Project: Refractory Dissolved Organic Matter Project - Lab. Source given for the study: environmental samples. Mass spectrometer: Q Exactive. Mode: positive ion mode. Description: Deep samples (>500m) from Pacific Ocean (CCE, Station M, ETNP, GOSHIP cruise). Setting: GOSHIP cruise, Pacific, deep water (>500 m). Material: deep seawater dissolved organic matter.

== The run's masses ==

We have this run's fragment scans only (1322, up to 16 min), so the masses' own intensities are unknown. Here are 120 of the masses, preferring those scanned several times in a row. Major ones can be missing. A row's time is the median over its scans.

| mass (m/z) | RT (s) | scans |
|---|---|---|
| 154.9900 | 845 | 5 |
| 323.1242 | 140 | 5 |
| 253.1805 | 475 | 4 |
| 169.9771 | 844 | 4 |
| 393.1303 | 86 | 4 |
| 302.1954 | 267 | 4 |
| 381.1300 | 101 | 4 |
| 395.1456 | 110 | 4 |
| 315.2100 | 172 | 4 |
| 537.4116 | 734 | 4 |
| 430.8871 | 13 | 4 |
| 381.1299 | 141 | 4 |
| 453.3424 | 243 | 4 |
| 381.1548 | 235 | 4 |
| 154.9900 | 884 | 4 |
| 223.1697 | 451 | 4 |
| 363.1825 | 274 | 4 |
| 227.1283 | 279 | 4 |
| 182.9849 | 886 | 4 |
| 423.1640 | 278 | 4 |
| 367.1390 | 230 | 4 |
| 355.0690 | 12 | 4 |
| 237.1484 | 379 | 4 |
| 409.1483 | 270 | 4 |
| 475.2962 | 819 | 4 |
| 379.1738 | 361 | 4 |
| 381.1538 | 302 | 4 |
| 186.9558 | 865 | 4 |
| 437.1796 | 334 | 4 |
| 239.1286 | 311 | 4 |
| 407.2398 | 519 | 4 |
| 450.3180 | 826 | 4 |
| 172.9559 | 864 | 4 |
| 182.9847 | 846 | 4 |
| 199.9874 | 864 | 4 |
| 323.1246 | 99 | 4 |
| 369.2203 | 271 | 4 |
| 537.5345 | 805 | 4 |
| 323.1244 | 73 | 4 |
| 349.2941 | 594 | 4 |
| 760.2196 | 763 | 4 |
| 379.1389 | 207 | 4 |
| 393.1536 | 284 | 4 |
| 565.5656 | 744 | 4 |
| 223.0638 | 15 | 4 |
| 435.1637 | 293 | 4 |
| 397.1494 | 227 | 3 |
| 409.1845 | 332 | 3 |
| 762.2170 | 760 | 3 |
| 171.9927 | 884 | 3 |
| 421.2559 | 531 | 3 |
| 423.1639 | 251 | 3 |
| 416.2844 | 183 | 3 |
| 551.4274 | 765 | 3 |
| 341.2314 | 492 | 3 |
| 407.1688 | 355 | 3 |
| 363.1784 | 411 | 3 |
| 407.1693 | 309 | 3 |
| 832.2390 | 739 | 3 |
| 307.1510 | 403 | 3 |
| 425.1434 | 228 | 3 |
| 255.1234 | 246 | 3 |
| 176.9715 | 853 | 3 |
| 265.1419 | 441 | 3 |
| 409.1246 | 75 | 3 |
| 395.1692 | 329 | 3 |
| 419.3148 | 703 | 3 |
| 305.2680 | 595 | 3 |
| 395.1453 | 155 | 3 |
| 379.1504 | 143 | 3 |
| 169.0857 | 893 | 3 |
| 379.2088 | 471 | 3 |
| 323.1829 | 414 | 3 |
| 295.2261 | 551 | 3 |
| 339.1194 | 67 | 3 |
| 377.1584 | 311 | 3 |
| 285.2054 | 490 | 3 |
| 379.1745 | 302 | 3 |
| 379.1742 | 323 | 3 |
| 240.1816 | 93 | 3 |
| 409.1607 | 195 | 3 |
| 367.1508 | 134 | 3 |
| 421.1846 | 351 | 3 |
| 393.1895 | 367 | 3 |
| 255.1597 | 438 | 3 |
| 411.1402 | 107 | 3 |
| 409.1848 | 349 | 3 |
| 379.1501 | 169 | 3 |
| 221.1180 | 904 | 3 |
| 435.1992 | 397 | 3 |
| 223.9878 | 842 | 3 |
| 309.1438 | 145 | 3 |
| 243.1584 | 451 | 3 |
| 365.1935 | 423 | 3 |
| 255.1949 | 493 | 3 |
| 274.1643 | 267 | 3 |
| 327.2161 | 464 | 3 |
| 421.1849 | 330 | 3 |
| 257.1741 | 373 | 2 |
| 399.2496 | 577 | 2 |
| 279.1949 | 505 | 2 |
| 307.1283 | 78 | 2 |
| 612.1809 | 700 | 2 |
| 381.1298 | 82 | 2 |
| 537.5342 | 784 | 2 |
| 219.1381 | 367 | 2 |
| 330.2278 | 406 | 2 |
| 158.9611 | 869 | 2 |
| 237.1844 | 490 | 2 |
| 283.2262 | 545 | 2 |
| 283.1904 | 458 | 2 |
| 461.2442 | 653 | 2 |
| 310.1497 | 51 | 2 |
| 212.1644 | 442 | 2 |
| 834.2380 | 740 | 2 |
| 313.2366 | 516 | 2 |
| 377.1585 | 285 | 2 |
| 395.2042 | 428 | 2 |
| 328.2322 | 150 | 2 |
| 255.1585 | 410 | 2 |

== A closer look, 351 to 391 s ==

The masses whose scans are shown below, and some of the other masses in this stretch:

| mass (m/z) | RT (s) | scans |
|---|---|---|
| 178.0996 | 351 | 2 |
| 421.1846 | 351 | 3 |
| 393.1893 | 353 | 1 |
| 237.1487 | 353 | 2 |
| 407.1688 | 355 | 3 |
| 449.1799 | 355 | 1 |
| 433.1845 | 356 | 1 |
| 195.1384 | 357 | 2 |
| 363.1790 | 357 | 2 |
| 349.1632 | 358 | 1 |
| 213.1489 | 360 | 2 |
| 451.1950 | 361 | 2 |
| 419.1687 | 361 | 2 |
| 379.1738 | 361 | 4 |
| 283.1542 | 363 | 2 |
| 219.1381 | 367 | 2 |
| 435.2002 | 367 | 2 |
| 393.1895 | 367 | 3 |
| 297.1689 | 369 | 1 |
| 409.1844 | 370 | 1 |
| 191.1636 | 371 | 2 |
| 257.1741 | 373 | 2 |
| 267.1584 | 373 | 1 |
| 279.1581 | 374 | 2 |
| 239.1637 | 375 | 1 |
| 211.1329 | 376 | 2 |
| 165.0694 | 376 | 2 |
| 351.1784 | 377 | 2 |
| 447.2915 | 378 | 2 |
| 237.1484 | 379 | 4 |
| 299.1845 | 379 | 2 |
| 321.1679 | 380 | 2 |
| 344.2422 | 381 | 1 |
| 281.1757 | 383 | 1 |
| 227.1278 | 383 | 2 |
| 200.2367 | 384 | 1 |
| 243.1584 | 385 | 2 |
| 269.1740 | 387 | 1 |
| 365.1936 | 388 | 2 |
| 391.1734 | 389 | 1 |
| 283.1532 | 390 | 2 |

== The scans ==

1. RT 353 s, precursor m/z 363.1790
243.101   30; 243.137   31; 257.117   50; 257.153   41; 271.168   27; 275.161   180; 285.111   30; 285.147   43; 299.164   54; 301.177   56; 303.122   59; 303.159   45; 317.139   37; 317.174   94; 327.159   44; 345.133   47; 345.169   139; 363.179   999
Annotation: Ion C20H27O6+, likely [M+H]+ of C20H26O6; structure open. Estimated probability 0.92.
Peak assignments:
  243.101: C15H15O3+
  243.137: C16H19O2+
  257.117: C16H17O3+
  257.153: C17H21O2+
  271.168: C18H23O2+ (loss of C2H4O4)
  285.111: C17H17O4+
  285.147: C18H21O3+ (loss of C2H6O3)
  299.164: C19H23O3+ (loss of CH2O2 + H2O)
  303.122: C17H19O5+ (loss of C3H8O)
  303.159: C18H23O4+ (loss of C2H4O2)
  317.174: C19H25O4+ (loss of CH2O2)
  345.169: C20H25O5+ (loss of H2O)
  363.179: C20H27O6+ precursor

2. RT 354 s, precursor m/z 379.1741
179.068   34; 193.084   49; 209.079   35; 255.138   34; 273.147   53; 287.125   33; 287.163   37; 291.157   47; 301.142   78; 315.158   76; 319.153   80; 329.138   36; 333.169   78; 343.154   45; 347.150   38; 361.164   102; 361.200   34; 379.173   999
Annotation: Ion C20H27O7+, likely [M+H]+ of C20H26O7; structure open. Estimated probability 0.85.
Peak assignments:
  255.138: C17H19O2+
  273.147: C17H21O3+
  287.163: C18H23O3+ (loss of C2H4O4)
  291.157: C17H23O4+ (loss of C3H4O3)
  301.142: C18H21O4+ (loss of C2H6O3)
  315.158: C19H23O4+ (loss of CH2O2 + H2O)
  319.153: C18H23O5+ (loss of C2H4O2)
  333.169: C19H25O5+ (loss of CH2O2)
  361.164: C20H25O6+ (loss of H2O)
  379.173: C20H27O7+ precursor

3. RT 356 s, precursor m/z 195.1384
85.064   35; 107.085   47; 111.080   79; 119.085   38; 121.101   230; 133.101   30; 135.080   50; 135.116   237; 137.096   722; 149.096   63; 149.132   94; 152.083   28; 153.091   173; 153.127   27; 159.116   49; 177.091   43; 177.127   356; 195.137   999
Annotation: Ion formula C12H19O2+; adduct and structure open. Estimated probability 0.92.
Peak assignments:
  85.064: C5H9O+
  107.085: C8H11+ (loss of C4H8O2)
  111.080: C7H11O+ (loss of C5H8O)
  119.085: C9H11+ (loss of C3H8O2)
  121.101: C9H13+ (loss of C3H6O2)
  133.101: C10H13+ (loss of C2H6O2)
  135.080: C9H11O+ (loss of C3H8O)
  135.116: C10H15+ (loss of C2H4O2)
  137.096: C9H13O+ (loss of C3H6O)
  149.096: C10H13O+ (loss of C2H6O)
  149.132: C11H17+ (loss of CH2O2)
  153.091: C9H13O2+ (loss of C3H6)
  159.116: C12H15+ (loss of 2 H2O)
  177.127: C12H17O+ (loss of H2O)
  195.137: C12H19O2+ precursor

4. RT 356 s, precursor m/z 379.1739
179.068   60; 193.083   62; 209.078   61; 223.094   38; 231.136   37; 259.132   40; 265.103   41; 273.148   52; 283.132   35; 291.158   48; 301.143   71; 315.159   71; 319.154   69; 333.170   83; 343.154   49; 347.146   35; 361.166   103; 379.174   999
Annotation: Ion formula C20H27O7+; adduct and structure open. A better scan would help confirm this.

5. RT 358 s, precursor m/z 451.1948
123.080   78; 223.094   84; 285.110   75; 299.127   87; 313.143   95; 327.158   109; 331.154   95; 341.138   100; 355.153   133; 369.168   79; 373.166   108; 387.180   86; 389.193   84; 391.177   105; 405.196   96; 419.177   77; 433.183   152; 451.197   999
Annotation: Ion formula probably C23H31O9+. Estimated probability 0.89.
Peak assignments:
  123.080: C8H11O+
  285.110: C17H17O4+
  299.127: C18H19O4+
  313.143: C19H21O4+
  327.158: C20H23O4+
  341.138: C20H21O5+
  355.153: C21H23O5+
  369.168: C22H25O5+
  433.183: C23H29O8+ (loss of H2O)
  451.197: C23H31O9+ precursor

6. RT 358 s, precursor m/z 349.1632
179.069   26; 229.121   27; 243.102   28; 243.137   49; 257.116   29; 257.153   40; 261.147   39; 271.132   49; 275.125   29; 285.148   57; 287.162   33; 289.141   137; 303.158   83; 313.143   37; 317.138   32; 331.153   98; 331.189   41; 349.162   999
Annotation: Ion formula C19H25O6+; adduct and structure open. Estimated probability 1.00.
Peak assignments:
  179.069: C10H11O3+
  229.121: C15H17O2+
  243.137: C16H19O2+
  257.116: C16H17O3+ (loss of C3H8O3)
  257.153: C17H21O2+ (loss of C2H4O4)
  261.147: C16H21O3+ (loss of C3H4O3)
  271.132: C17H19O3+ (loss of C2H6O3)
  285.148: C18H21O3+ (loss of CH2O2 + H2O)
  287.162: C18H23O3+ (loss of CH2O3)
  289.141: C17H21O4+ (loss of C2H4O2)
  303.158: C18H23O4+ (loss of CH2O2)
  313.143: C19H21O4+ (loss of 2 H2O)
  331.153: C19H23O5+ (loss of H2O)
  349.162: C19H25O6+ precursor

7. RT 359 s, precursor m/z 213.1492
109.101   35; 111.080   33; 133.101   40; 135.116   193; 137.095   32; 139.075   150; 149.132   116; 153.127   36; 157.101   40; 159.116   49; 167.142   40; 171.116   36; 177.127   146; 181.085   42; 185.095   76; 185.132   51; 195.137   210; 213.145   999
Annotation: Losses from the precursor: H2O to 195.137, 2 H2O to 177.127, CH2O2 to 167.142, CH2O2 + H2O to 149.132. Fragments with one fitting formula: 171.116 C13H15+, 167.142 C11H19O+, 159.116 C12H15+, 157.101 C12H13+, 153.127 C10H17O+, 149.132 C11H17+, 139.075 C8H11O2+, 137.095 C9H13O+, 135.116 C10H15+, 111.080 C7H11O+, 109.101 C8H13+. No formula scored well. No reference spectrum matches.

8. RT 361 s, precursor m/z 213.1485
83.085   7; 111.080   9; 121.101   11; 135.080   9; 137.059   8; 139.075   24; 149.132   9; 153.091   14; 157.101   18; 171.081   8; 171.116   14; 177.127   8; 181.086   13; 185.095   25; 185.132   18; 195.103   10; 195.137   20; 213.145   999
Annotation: Losses from the precursor: H2O to 195.137, 2 H2O to 177.127, CH2O2 + H2O to 149.132. Fragments with one fitting formula: 171.116 C13H15+, 153.091 C9H13O2+, 149.132 C11H17+, 139.075 C8H11O2+, 121.101 C9H13+, 111.080 C7H11O+, 83.085 C6H11+. No formula scored well. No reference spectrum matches.

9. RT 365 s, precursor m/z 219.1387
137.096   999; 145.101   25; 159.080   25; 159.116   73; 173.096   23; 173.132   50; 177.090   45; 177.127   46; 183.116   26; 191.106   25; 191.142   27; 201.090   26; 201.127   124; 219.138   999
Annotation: Losses from the precursor: H2O to 201.127. Fragments with one fitting formula: 159.116 C12H15+, 137.096 C9H13O+. No formula scored well. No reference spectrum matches.

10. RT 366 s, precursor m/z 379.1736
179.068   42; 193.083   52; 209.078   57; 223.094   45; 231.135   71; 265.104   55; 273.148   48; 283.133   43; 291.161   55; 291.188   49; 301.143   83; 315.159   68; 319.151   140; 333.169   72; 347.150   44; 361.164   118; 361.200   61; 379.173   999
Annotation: Ion C20H27O7+, likely [M+H]+ of C20H26O7; structure open.

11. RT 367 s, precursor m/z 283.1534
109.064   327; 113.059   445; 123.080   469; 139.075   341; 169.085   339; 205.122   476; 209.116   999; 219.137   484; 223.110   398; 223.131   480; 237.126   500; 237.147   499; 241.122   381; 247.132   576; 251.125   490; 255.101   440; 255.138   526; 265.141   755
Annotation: Ion formula C15H23O5+; adduct and structure open. Estimated probability 1.00.
Peak assignments:
  109.064: C7H9O+
  113.059: C6H9O2+
  123.080: C8H11O+
  139.075: C8H11O2+
  169.085: C9H13O3+
  205.122: C13H17O2+ (loss of C2H6O3)
  209.116: C12H17O3+ (loss of C3H6O2)
  219.137: C14H19O2+ (loss of CH2O2 + H2O)
  223.131: C13H19O3+ (loss of C2H4O2)
  237.147: C14H21O3+ (loss of CH2O2)
  247.132: C15H19O3+ (loss of 2 H2O)

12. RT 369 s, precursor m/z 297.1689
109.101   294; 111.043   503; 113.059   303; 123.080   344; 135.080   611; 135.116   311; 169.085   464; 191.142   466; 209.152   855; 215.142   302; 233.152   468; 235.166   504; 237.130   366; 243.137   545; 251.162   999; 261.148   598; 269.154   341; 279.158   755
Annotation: Ion formula C16H25O5+; adduct and structure open. Estimated probability 0.99.
Peak assignments:
  109.101: C8H13+
  111.043: C6H7O2+
  113.059: C6H9O2+
  123.080: C8H11O+
  135.080: C9H11O+
  135.116: C10H15+
  169.085: C9H13O3+
  191.142: C13H19O+
  209.152: C13H21O2+ (loss of C3H4O3)
  215.142: C15H19O+
  233.152: C15H21O2+ (loss of CH2O2 + H2O)
  243.137: C16H19O2+ (loss of 3 H2O)
  251.162: C15H23O3+ (loss of CH2O2)
  261.148: C16H21O3+ (loss of 2 H2O)
  279.158: C16H23O4+ (loss of H2O)

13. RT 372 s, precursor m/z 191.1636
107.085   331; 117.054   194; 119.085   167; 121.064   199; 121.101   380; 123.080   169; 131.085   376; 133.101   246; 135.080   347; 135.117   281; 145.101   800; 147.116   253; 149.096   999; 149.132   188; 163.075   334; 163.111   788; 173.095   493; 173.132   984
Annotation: Ion C10H23O3+, likely [M+H]+ of C10H22O3; structure open.

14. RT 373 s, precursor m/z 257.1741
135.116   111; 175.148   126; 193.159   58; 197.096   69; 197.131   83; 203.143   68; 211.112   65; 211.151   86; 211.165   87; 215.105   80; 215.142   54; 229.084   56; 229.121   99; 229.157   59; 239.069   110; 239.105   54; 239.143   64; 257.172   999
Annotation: Ion C14H25O4+, likely [M+H]+ of C14H24O4; structure open.

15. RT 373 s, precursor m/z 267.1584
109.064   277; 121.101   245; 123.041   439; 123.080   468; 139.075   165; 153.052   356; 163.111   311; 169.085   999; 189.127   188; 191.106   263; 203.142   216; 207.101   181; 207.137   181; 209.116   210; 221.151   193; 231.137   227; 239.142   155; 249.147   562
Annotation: Ion formula C15H23O4+; adduct and structure open. Estimated probability 0.99.
Peak assignments:
  109.064: C7H9O+
  121.101: C9H13+
  123.080: C8H11O+
  139.075: C8H11O2+
  163.111: C11H15O+
  169.085: C9H13O3+ (loss of C6H10O)
  189.127: C13H17O+ (loss of C2H6O3)
  191.106: C12H15O2+ (loss of C3H8O2)
  203.142: C14H19O+ (loss of CH2O2 + H2O)
  207.101: C12H15O3+ (loss of C3H8O)
  207.137: C13H19O2+ (loss of C2H4O2)
  209.116: C12H17O3+ (loss of C3H6O)
  231.137: C15H19O2+ (loss of 2 H2O)
  249.147: C15H21O3+ (loss of H2O)

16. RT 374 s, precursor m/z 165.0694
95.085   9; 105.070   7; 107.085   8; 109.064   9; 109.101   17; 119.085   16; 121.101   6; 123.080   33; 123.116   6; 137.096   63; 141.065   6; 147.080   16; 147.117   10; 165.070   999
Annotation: No formula scored well. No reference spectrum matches.

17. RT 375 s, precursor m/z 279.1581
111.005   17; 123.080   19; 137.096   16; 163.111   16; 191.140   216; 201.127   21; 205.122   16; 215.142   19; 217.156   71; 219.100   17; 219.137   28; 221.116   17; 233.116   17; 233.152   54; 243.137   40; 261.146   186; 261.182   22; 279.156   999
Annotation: Ion formula probably C16H23O4+.

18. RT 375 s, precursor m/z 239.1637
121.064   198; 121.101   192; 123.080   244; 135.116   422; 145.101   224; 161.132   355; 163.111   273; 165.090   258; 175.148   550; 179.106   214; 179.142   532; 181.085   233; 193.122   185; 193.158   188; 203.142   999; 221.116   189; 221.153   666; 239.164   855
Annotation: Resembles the [M+H-H2O]+ spectrum of 5-hydroxyculmorin (CC1(C)C(O)CCC2(C)C3C(O)CC2(C)C(O)C31, m/z 237.1849); the precursor differs by +O -CH2. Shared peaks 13, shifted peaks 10. Ion formula C14H23O3+. Treat the relationship as a lead only.
Peak assignments:
  121.064: C8H9O+
  121.101: C9H13+
  123.080: C8H11O+
  135.116: C10H15+
  145.101: C11H13+
  161.132: C12H17+ (loss of C2H6O3)
  163.111: C11H15O+ (loss of C3H8O2)
  165.090: C10H13O2+ (loss of C4H10O)
  175.148: C13H19+ (loss of CH2O2 + H2O)
  179.142: C12H19O+ (loss of C2H4O2)
  193.158: C13H21O+ (loss of CH2O2)
  203.142: C14H19O+ (loss of 2 H2O)
  221.153: C14H21O2+ (loss of H2O)
  239.164: C14H23O3+ precursor

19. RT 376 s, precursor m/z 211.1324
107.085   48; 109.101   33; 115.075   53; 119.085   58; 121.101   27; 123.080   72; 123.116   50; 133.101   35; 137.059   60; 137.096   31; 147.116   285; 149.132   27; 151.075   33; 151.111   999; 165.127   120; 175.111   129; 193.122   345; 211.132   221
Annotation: Ion C12H19O3+, likely [M+H]+ of C12H18O3; structure open. Estimated probability 0.89.
Peak assignments:
  107.085: C8H11+
  115.075: C6H11O2+ (loss of C6H8O)
  119.085: C9H11+ (loss of C3H8O3)
  123.080: C8H11O+ (loss of C4H8O2)
  123.116: C9H15+ (loss of C3H4O3)
  137.059: C8H9O2+ (loss of C4H10O)
  147.116: C11H15+ (loss of CH2O2 + H2O)
  151.111: C10H15O+ (loss of C2H4O2)
  165.127: C11H17O+ (loss of CH2O2)
  175.111: C12H15O+ (loss of 2 H2O)
  193.122: C12H17O2+ (loss of H2O)
  211.132: C12H19O3+ precursor
Chance of each structure for C12H18O3 [M+H]+:
  Jasmonic acid, CCC=CCC1C(=O)CCC1CC(=O)O: 0.18
  CCCc1oc(CCC(=O)O)c(C)c1C (in silico): 0.09
  other: 0.73

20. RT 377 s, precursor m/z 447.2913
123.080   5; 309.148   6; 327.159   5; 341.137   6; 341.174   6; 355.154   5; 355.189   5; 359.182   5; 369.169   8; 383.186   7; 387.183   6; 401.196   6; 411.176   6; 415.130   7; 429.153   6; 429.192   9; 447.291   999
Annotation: Ion formula C21H44NaO8+; adduct and structure open. Another ion of the same compound would help confirm this.

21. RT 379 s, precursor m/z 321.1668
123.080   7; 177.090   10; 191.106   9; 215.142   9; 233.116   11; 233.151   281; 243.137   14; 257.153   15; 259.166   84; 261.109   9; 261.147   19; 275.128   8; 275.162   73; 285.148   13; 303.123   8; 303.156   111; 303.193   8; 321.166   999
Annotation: Ion C16H26NaO5+, likely [M+Na]+ of C16H26O5; structure open. Estimated probability 0.94.
Peak assignments:
  233.151: C13H22NaO2+ (loss of C3H4O3)
  243.137: C16H19O2+
  259.166: C15H24NaO2+ (loss of CH2O3)
  261.147: C16H21O3+
  275.162: C15H24NaO3+ (loss of CH2O2)
  303.156: C16H24NaO4+ (loss of H2O)
  321.166: C16H26NaO5+ precursor
Chance of each structure for C16H26O5 [M+Na]+:
  CC1CCC2(C)C(C)C(O)OC3OC4(C)CCC1C32OO4: 0.13
  CC1CCC2C(C)C(O)OC3OC4(C)CCC1C32COO4: 0.07
  CC1CCC2C(C)C(O)OC3OC4(C)CCCC1C32OO4: 0.03
  other: 0.77

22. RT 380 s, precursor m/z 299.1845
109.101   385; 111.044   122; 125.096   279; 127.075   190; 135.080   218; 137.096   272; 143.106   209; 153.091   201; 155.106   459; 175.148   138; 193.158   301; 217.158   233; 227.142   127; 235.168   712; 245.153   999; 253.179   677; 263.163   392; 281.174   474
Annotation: Ion formula C16H27O5+; adduct and structure open. Estimated probability 0.99.
Peak assignments:
  109.101: C8H13+
  111.044: C6H7O2+
  125.096: C8H13O+
  127.075: C7H11O2+
  135.080: C9H11O+
  137.096: C9H13O+
  143.106: C8H15O2+
  153.091: C9H13O2+
  155.106: C9H15O2+
  175.148: C13H19+
  193.158: C13H21O+
  217.158: C15H21O+
  227.142: C16H19O+
  235.168: C15H23O2+ (loss of CH2O2 + H2O)
  245.153: C16H21O2+ (loss of 3 H2O)
  253.179: C15H25O3+ (loss of CH2O2)
  263.163: C16H23O3+ (loss of 2 H2O)
  281.174: C16H25O4+ (loss of H2O)

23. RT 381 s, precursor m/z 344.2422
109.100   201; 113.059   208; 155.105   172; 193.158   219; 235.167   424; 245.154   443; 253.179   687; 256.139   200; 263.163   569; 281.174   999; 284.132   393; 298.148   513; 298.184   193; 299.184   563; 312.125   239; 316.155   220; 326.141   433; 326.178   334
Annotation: Ion formula probably C18H34NO5+.

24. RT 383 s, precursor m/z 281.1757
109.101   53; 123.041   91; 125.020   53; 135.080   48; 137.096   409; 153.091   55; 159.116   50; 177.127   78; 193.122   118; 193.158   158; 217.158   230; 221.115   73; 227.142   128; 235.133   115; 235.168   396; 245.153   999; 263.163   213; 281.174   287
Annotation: Ion formula probably C16H25O4+. Estimated probability 0.79.
Peak assignments:
  109.101: C8H13+
  135.080: C9H11O+
  137.096: C9H13O+
  153.091: C9H13O2+
  159.116: C12H15+
  177.127: C12H17O+
  193.122: C12H17O2+ (loss of C4H8O2)
  193.158: C13H21O+ (loss of C3H4O3)
  217.158: C15H21O+ (loss of CH2O2 + H2O)
  227.142: C16H19O+ (loss of 3 H2O)
  235.168: C15H23O2+ (loss of CH2O2)
  245.153: C16H21O2+ (loss of 2 H2O)
  263.163: C16H23O3+ (loss of H2O)
  281.174: C16H25O4+ precursor

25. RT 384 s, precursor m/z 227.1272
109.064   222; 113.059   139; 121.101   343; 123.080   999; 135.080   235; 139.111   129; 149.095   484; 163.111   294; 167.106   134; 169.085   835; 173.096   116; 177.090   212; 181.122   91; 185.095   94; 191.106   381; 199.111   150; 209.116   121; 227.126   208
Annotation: Ion C12H19O4+, likely [M+H]+ of C12H18O4; structure open. Estimated probability 0.83.
Peak assignments:
  109.064: C7H9O+
  113.059: C6H9O2+
  121.101: C9H13+
  123.080: C8H11O+
  135.080: C9H11O+ (loss of C3H8O3)
  139.111: C9H15O+ (loss of C3H4O3)
  149.095: C10H13O+ (loss of C2H6O3)
  163.111: C11H15O+ (loss of CH2O2 + H2O)
  167.106: C10H15O2+ (loss of C2H4O2)
  169.085: C9H13O3+ (loss of C3H6O)
  173.096: C12H13O+ (loss of 3 H2O)
  177.090: C11H13O2+
  181.122: C11H17O2+ (loss of CH2O2)
  191.106: C12H15O2+ (loss of 2 H2O)
  209.116: C12H17O3+ (loss of H2O)
  227.126: C12H19O4+ precursor

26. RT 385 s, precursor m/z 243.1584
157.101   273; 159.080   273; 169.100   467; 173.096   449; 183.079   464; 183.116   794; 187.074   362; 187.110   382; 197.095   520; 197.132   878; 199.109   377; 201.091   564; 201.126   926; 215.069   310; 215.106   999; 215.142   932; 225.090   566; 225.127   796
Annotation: No formula scored well. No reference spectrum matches.

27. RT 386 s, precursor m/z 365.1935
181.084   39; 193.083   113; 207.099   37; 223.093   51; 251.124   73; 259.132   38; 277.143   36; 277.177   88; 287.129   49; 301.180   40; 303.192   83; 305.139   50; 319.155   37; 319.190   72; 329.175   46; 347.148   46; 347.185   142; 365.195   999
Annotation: Ion formula probably C20H29O6+.

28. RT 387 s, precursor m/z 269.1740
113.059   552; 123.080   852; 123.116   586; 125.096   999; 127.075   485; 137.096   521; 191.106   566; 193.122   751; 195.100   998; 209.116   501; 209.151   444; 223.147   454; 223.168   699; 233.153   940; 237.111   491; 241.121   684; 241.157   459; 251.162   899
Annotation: Ion C15H25O4+, likely [M+H]+ of C15H24O4; structure open. Estimated probability 0.90.
Peak assignments:
  113.059: C6H9O2+
  123.080: C8H11O+
  123.116: C9H15+
  125.096: C8H13O+
  127.075: C7H11O2+
  137.096: C9H13O+
  191.106: C12H15O2+
  193.122: C12H17O2+ (loss of C3H8O2)
  195.100: C11H15O3+ (loss of C4H10O)
  209.116: C12H17O3+ (loss of C3H8O)
  223.168: C14H23O2+ (loss of CH2O2)
  233.153: C15H21O2+ (loss of 2 H2O)

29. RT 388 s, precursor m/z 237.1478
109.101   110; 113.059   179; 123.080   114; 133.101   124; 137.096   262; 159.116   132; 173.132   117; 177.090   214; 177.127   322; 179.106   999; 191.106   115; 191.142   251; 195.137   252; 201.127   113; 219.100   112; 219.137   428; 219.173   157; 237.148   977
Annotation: Ion formula C14H21O3+; adduct and structure open. Estimated probability 1.00.
Peak assignments:
  109.101: C8H13+
  113.059: C6H9O2+
  123.080: C8H11O+
  133.101: C10H13+
  137.096: C9H13O+
  159.116: C12H15+ (loss of C2H6O3)
  173.132: C13H17+ (loss of CH2O2 + H2O)
  177.090: C11H13O2+ (loss of C3H8O)
  177.127: C12H17O+ (loss of C2H4O2)
  179.106: C11H15O2+ (loss of C3H6O)
  191.106: C12H15O2+ (loss of C2H6O)
  191.142: C13H19O+ (loss of CH2O2)
  195.137: C12H19O2+ (loss of C2H2O)
  201.127: C14H17O+ (loss of 2 H2O)
  219.137: C14H19O2+ (loss of H2O)
  237.148: C14H21O3+ precursor

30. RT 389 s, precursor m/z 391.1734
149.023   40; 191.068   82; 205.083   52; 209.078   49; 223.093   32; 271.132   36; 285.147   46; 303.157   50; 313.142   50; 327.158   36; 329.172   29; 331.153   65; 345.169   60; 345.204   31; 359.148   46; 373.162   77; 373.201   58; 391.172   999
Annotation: Ion C21H27O7+, likely [M+H]+ of C21H26O7; structure open. Estimated probability 0.90.
Peak assignments:
  149.023: C8H5O3+
  271.132: C17H19O3+
  285.147: C18H21O3+
  313.142: C19H21O4+ (loss of C2H6O3)
  327.158: C20H23O4+ (loss of CH2O2 + H2O)
  331.153: C19H23O5+ (loss of C2H4O2)
  345.169: C20H25O5+ (loss of CH2O2)
  359.148: C20H23O6+ (loss of CH4O)
  373.162: C21H25O6+ (loss of H2O)
  391.172: C21H27O7+ precursor

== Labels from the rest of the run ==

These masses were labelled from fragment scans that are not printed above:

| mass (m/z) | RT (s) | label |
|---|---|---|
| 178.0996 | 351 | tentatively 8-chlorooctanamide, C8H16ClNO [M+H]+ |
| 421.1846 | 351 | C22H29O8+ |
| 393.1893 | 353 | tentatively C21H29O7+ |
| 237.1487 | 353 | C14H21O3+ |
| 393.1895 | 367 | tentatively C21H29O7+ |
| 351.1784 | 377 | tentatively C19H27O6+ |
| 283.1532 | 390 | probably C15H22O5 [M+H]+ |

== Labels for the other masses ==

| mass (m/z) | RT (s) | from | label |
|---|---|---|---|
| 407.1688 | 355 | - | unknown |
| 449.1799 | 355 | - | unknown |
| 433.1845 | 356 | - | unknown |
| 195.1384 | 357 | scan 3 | C12H19O2+ |
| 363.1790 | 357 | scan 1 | probably C20H26O6 [M+H]+ |
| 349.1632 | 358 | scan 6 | C19H25O6+ |
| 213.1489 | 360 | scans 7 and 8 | unknown |
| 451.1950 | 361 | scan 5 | tentatively C23H31O9+ |
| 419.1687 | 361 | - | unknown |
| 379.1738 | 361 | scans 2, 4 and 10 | probably C20H26O7 [M+H]+ |
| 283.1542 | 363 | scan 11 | C15H23O5+ |
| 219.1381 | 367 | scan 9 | unknown |
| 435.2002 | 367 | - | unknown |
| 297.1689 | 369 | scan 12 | C16H25O5+ |
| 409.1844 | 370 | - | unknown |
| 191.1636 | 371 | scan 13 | probably C10H22O3 [M+H]+ |
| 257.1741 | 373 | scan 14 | probably C14H24O4 [M+H]+ |
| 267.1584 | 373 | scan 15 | C15H23O4+ |
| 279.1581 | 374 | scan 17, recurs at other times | tentatively C16H23O4+ (perhaps background, or a peak's tail) |
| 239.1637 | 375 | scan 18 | C14H23O3+ |
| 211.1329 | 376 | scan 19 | probably C12H18O3 [M+H]+ |
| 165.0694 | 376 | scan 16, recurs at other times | unknown (perhaps background, or a peak's tail) |
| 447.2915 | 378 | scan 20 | probably C21H44NaO8+ |
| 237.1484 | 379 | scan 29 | C14H21O3+ |
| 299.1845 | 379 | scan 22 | C16H27O5+ |
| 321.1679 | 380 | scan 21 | probably C16H26O5 [M+Na]+ |
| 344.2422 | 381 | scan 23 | tentatively C18H34NO5+ |
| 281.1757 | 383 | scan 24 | tentatively C16H25O4+ |
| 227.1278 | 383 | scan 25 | probably C12H18O4 [M+H]+ |
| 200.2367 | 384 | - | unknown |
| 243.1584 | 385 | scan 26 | unknown |
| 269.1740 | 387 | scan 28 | probably C15H24O4 [M+H]+ |
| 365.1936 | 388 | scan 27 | tentatively C20H29O6+ |
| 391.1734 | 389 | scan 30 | probably C21H26O7 [M+H]+ |